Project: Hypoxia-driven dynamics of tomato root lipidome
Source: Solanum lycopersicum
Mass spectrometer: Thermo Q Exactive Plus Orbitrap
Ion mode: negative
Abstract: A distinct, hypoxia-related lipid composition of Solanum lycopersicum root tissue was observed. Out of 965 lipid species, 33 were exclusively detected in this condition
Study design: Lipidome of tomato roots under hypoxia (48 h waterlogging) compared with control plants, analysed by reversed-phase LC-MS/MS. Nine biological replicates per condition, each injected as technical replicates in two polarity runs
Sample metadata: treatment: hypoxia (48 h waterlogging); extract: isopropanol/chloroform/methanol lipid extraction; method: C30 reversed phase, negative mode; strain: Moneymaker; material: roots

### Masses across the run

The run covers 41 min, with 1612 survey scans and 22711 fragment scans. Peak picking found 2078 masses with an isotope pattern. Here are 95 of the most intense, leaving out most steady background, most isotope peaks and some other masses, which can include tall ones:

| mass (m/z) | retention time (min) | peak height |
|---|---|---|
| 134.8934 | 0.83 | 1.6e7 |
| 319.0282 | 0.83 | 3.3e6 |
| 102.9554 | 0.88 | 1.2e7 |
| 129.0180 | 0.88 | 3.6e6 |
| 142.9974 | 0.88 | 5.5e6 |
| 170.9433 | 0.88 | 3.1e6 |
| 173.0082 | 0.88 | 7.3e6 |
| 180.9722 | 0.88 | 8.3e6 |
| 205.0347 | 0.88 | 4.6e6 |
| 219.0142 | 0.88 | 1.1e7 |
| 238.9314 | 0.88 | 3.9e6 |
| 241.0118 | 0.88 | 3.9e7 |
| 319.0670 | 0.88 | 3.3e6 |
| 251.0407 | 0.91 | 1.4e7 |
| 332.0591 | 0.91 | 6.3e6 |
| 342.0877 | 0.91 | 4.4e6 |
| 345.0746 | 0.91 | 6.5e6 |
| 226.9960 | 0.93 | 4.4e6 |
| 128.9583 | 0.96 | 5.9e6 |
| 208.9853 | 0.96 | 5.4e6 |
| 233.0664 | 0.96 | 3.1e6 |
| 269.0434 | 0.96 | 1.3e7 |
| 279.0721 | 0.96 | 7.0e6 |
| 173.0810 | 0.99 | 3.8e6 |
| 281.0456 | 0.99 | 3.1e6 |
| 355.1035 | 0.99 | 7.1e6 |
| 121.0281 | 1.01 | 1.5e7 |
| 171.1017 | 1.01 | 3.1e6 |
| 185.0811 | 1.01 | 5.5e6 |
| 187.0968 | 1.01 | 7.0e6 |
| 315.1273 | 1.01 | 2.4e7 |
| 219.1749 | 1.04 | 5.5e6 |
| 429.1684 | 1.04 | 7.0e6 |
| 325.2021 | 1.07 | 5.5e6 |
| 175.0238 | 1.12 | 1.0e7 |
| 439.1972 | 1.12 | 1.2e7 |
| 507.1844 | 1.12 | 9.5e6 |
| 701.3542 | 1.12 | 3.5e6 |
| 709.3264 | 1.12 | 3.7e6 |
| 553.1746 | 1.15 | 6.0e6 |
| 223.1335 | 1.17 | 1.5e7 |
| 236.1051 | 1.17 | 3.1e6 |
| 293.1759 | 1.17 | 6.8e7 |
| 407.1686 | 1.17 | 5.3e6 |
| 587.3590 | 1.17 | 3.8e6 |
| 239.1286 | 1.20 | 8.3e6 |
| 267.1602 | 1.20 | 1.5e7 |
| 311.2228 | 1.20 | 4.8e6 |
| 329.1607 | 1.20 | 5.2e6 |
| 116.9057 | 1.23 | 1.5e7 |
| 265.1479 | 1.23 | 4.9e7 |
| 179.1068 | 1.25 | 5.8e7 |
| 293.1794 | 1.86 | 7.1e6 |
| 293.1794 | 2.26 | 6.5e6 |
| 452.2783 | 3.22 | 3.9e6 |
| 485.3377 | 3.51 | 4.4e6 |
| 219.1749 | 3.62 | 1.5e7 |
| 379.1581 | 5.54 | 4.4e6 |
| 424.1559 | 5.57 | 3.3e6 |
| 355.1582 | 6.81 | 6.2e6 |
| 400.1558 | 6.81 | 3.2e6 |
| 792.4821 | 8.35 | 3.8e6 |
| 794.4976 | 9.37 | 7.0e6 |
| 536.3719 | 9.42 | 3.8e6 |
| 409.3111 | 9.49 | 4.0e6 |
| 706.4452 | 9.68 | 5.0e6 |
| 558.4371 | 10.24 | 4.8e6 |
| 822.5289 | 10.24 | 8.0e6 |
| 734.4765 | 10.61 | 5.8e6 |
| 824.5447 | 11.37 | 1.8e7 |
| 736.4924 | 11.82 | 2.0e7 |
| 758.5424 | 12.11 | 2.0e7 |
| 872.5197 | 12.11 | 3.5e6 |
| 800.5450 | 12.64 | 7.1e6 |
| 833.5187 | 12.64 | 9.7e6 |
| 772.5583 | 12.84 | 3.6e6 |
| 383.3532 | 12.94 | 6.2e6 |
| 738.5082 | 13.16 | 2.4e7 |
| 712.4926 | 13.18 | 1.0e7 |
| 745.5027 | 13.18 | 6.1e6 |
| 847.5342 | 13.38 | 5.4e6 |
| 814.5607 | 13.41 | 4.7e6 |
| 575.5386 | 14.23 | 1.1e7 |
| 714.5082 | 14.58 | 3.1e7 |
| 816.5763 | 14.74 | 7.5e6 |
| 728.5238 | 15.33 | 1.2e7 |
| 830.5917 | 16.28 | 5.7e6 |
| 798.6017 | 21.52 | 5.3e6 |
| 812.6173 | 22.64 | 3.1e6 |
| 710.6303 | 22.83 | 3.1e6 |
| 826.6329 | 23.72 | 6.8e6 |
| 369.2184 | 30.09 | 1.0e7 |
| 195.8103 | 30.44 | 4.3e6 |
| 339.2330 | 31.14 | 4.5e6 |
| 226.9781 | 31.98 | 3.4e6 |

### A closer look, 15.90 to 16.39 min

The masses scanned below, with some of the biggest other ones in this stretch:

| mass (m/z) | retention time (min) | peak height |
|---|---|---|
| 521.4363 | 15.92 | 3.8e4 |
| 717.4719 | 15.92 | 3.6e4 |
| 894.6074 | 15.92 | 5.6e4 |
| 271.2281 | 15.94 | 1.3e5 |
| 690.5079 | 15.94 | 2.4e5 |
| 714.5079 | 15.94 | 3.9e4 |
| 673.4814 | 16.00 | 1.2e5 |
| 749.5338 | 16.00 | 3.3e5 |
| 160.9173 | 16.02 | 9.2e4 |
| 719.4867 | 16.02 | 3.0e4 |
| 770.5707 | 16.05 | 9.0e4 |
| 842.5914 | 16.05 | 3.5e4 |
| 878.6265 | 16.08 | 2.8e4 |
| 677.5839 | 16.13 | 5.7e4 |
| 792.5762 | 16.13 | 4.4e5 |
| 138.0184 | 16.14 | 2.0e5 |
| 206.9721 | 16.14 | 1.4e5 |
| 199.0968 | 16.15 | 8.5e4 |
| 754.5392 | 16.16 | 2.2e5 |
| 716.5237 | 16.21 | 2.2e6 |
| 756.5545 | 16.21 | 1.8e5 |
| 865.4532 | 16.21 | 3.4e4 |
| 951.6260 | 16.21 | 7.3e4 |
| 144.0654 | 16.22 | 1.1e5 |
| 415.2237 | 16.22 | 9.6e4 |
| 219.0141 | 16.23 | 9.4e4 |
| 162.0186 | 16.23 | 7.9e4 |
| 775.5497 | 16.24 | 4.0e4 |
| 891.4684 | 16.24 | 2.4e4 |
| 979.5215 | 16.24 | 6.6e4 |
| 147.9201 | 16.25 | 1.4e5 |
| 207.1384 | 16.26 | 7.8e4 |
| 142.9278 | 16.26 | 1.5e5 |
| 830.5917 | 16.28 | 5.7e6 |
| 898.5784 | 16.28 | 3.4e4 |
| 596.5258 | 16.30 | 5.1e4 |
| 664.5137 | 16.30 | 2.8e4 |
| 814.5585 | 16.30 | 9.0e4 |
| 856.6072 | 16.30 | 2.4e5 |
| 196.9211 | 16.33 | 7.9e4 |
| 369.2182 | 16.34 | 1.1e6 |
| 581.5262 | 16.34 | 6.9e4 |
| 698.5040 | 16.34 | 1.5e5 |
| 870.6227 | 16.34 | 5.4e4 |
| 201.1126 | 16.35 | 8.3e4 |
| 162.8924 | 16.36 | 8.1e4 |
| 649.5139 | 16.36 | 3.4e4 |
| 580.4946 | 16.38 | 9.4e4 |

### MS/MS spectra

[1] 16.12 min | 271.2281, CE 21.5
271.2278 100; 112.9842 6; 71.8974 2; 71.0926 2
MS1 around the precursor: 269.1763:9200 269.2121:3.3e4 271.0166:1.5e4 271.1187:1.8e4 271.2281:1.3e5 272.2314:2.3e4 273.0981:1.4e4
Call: Tentative composition C16H31O3-.

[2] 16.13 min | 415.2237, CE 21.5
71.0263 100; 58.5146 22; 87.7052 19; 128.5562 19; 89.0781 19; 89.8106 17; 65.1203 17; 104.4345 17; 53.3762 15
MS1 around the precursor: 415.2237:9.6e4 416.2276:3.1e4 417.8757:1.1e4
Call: Tentative composition C23H31N2O5-. Another ion of the same compound would help confirm this. Some main peaks are unassigned, so the spectrum may be mixed.

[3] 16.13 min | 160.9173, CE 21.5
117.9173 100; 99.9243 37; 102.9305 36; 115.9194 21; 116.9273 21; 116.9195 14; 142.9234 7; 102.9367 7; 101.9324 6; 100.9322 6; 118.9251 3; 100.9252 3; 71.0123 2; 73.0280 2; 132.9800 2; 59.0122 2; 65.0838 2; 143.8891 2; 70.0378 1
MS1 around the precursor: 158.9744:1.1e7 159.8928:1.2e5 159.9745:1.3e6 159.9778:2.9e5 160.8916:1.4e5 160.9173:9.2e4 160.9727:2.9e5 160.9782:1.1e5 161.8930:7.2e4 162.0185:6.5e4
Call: Reads as inorganic or metal-containing ion. The spectrum may be mixed.

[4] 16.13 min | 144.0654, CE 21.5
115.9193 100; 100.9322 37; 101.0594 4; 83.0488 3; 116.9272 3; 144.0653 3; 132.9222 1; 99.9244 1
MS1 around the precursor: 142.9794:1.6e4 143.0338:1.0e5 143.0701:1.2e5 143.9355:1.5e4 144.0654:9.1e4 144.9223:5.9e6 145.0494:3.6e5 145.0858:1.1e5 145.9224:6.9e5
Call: Reads as inorganic or metal-containing ion.

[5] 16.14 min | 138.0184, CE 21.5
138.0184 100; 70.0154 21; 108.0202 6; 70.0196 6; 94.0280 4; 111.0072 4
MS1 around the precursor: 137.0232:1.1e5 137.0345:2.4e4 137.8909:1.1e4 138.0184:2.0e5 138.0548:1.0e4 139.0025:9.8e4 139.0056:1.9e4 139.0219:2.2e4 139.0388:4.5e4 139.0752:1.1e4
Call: Reads as inorganic or metal-containing ion. A better scan would help confirm this.

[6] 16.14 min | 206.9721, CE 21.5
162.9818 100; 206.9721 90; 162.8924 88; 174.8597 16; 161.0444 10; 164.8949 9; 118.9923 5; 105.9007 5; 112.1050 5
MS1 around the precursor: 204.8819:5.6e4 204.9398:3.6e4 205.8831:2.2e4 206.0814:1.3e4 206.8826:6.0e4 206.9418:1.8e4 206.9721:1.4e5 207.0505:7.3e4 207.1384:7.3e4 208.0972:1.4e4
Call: Reads as inorganic or metal-containing ion. The spectrum may be mixed.

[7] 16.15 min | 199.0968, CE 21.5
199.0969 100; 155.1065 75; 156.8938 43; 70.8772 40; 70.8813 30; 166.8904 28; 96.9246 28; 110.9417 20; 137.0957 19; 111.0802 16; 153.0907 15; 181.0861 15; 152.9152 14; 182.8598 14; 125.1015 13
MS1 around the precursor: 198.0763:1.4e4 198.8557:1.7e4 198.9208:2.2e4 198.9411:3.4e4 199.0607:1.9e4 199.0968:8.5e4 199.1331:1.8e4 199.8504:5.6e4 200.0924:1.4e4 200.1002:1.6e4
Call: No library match. No confident formula. Losses from the precursor: CO2 to 155.1065. The spectrum may be mixed.

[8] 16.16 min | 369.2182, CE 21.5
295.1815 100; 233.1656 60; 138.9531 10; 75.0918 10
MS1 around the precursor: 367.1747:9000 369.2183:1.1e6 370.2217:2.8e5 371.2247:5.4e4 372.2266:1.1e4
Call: Tentative composition C22H29N2O3-.
Peak formulas, by exact mass: m/z 295.1815 C19H23N2O-; m/z 233.1656 C14H21N2O-; m/z 75.0918 C3H11N2-

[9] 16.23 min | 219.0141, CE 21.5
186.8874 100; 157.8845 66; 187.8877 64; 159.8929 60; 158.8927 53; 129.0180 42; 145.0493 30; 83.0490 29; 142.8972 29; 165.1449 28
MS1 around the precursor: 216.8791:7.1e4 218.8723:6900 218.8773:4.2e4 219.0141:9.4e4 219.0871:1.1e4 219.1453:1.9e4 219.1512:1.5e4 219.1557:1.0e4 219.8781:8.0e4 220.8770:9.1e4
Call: Reads as inorganic or metal-containing ion. The spectrum may be mixed.

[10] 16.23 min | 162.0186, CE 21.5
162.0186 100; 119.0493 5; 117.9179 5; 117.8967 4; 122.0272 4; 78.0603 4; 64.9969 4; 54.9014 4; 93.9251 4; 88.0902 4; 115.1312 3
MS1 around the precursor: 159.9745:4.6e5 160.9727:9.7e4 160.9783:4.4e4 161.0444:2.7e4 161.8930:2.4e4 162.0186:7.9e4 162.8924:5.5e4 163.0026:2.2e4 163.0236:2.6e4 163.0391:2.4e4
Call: Reads as inorganic or metal-containing ion. A better scan would help confirm this.

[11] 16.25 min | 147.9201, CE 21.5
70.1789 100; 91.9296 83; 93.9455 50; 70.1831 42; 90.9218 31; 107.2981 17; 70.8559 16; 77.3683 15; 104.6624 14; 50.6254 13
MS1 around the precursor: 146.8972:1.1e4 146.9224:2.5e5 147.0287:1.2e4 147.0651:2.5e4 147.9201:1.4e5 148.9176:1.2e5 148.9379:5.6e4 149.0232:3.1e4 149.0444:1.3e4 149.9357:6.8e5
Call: Reads as inorganic or metal-containing ion. A better scan would help confirm this.

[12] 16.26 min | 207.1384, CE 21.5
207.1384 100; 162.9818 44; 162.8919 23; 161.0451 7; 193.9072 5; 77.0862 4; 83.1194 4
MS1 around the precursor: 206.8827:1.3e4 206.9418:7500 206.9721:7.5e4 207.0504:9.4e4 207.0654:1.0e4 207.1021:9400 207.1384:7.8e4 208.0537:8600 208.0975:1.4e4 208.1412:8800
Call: Reads as inorganic or metal-containing ion. The spectrum may be mixed.

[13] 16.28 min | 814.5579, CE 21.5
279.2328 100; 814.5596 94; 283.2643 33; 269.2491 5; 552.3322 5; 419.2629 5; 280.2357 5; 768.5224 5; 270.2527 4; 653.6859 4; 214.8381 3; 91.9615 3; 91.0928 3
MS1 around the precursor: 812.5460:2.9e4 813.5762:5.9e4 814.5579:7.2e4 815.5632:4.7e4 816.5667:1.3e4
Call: Tentative composition C42H82NNaO10P-. Another ion of the same compound would help confirm this.
Peak formulas, by exact mass: m/z 814.5596 C42H82NNaO10P- precursor; m/z 283.2643 C18H35O2-; m/z 279.2328 C18H31O2-; m/z 269.2491 C17H33O2-

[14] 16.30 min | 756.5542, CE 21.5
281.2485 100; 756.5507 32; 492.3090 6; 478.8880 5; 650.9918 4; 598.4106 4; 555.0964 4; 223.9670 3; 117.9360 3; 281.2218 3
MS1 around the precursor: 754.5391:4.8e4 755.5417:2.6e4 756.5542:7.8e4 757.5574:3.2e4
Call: Ion C42H79NO8P-, likely [M-H]- of C42H80NO8P; structure open. Class: Glycerophospholipids.
Possible structures for C42H80NO8P [M-H]- (probability): 0.20 CCCCCCCCC=CCCCCCCCC(=O)OCC(COP(=O)(O)OCCNC)OC(=O)CCCCCCCC=CCCCCCCCC; 0.06 PE-NMe(18:1(9Z)/18:1(11Z)), CCCCCCC=CCCCCCCCCCC(=O)OC(COC(=O)CCCCCCCC=CCCCCCCCC)COP(=O)(O)OCCNC; 0.06 CCCCCCC=CCCCCCCCCCC(=O)OC(COC=CCCCCCCCCC(C)C)COP(=O)(O)OCCNC(=O)CCCCC; 0.05 PE-NMe(18:1(11Z)/18:1(11Z)), CCCCCCC=CCCCCCCCCCC(=O)OCC(COP(=O)(O)OCCNC)OC(=O)CCCCCCCCCC=CCCCCCC; 0.05 CCCCCCCCC=CCCCCCCCC(=O)OCC(O)COP(=O)(O)OCCNC(=O)CCCCCCCC=CCCCCCCCCC; 0.58 something else
Peak formulas, by exact mass: m/z 756.5507 C42H79NO8P- precursor; m/z 492.3090 C24H47NO7P-; m/z 281.2485 C18H33O2-

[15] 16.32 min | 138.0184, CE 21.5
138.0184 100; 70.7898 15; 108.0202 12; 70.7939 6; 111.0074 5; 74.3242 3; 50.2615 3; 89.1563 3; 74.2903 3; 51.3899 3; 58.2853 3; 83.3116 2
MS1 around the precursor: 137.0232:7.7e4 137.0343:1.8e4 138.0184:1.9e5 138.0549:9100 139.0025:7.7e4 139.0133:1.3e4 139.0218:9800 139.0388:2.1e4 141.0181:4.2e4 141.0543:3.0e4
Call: Reads as inorganic or metal-containing ion. A better scan would help confirm this.

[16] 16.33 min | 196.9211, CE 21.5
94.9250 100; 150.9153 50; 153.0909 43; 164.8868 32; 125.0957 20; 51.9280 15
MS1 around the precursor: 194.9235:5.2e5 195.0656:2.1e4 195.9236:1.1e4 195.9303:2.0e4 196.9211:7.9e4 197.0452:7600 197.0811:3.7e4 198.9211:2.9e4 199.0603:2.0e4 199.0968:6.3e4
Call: Reads as inorganic or metal-containing ion.

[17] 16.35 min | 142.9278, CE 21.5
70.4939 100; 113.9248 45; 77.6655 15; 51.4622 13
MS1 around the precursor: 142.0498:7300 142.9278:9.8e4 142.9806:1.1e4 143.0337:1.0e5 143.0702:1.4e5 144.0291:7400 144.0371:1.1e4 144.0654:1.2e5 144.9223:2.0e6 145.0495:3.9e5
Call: Reads as inorganic or metal-containing ion. A better scan would help confirm this. The spectrum may be mixed.

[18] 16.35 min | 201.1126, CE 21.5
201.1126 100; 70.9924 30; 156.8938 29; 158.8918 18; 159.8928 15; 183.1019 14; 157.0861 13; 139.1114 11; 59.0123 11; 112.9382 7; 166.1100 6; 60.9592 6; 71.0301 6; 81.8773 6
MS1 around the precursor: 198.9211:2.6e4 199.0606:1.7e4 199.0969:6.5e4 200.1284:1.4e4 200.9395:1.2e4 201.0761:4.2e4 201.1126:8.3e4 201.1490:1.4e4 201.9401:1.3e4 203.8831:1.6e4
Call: Tentative composition C10H17O4-.

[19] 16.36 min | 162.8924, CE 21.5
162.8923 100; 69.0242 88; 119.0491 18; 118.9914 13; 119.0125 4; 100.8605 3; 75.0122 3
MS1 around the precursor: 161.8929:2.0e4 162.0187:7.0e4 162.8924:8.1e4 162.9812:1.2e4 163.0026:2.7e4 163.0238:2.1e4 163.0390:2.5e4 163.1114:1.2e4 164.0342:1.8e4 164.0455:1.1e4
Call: Reads as inorganic or metal-containing ion. A better scan would help confirm this. The spectrum may be mixed.

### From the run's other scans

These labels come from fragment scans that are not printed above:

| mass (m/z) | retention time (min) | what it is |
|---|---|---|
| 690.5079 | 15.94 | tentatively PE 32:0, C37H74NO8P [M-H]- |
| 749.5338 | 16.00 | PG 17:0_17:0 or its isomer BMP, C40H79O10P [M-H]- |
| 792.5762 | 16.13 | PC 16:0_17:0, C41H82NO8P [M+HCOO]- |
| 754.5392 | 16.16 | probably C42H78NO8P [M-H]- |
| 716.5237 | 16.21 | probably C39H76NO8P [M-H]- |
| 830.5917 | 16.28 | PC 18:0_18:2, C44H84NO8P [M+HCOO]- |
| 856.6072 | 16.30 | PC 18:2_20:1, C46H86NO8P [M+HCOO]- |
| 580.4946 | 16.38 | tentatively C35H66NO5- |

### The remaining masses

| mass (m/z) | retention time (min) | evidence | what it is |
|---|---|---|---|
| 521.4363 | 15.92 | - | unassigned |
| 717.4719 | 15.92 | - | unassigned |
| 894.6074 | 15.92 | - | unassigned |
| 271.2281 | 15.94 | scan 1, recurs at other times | tentatively C16H31O3- (perhaps background, or a peak's tail) |
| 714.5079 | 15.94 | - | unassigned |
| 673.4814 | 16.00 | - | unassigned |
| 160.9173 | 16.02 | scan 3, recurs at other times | probably an inorganic or metal-containing ion (perhaps background, or a peak's tail) |
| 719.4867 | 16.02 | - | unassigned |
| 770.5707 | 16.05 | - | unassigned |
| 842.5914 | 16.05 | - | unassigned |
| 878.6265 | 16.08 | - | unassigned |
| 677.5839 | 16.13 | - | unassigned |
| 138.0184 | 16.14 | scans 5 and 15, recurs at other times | probably an inorganic or metal-containing ion (perhaps background, or a peak's tail) |
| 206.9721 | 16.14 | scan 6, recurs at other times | probably an inorganic or metal-containing ion (perhaps background, or a peak's tail) |
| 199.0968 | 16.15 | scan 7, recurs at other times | unassigned (perhaps background, or a peak's tail) |
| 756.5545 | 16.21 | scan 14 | probably C42H80NO8P [M-H]- |
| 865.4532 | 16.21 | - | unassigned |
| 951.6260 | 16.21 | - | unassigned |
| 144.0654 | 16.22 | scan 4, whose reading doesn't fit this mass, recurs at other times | unassigned (perhaps background, or a peak's tail) |
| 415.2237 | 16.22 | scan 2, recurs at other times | tentatively C23H31N2O5- (the spectrum may be mixed) (perhaps background, or a peak's tail) |
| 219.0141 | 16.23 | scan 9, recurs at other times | probably an inorganic or metal-containing ion (perhaps background, or a peak's tail) |
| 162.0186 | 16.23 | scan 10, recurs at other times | probably an inorganic or metal-containing ion (perhaps background, or a peak's tail) |
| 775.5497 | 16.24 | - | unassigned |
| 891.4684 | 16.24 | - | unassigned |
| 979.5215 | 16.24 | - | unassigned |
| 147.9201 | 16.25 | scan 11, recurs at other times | probably an inorganic or metal-containing ion (perhaps background, or a peak's tail) |
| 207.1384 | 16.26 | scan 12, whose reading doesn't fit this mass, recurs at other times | unassigned (perhaps background, or a peak's tail) |
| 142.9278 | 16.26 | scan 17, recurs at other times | probably an inorganic or metal-containing ion (perhaps background, or a peak's tail) |
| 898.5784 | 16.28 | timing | probably [M+HCOO+HCOONa]- of the molecule that gives 830.5917 (PC 18:0_18:2) |
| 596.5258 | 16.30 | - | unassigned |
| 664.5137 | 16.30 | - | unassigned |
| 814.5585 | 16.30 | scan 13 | tentatively C42H82NNaO10P- |
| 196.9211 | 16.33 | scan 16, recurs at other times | probably an inorganic or metal-containing ion (perhaps background, or a peak's tail) |
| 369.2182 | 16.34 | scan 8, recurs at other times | tentatively C22H29N2O3- (perhaps background, or a peak's tail) |
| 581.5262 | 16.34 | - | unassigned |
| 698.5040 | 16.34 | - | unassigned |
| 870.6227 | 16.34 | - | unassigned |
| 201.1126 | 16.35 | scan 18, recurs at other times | tentatively C10H17O4- (perhaps background, or a peak's tail) |
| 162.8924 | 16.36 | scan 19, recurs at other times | probably an inorganic or metal-containing ion (perhaps background, or a peak's tail) |
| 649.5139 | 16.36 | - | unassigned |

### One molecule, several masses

- At 16.28 min, 2 masses probably come from one molecule, PC 18:0_18:2 (C44H84NO8P): 830.5917 [M+HCOO]- and 898.5784 [M+HCOO+HCOONa]-.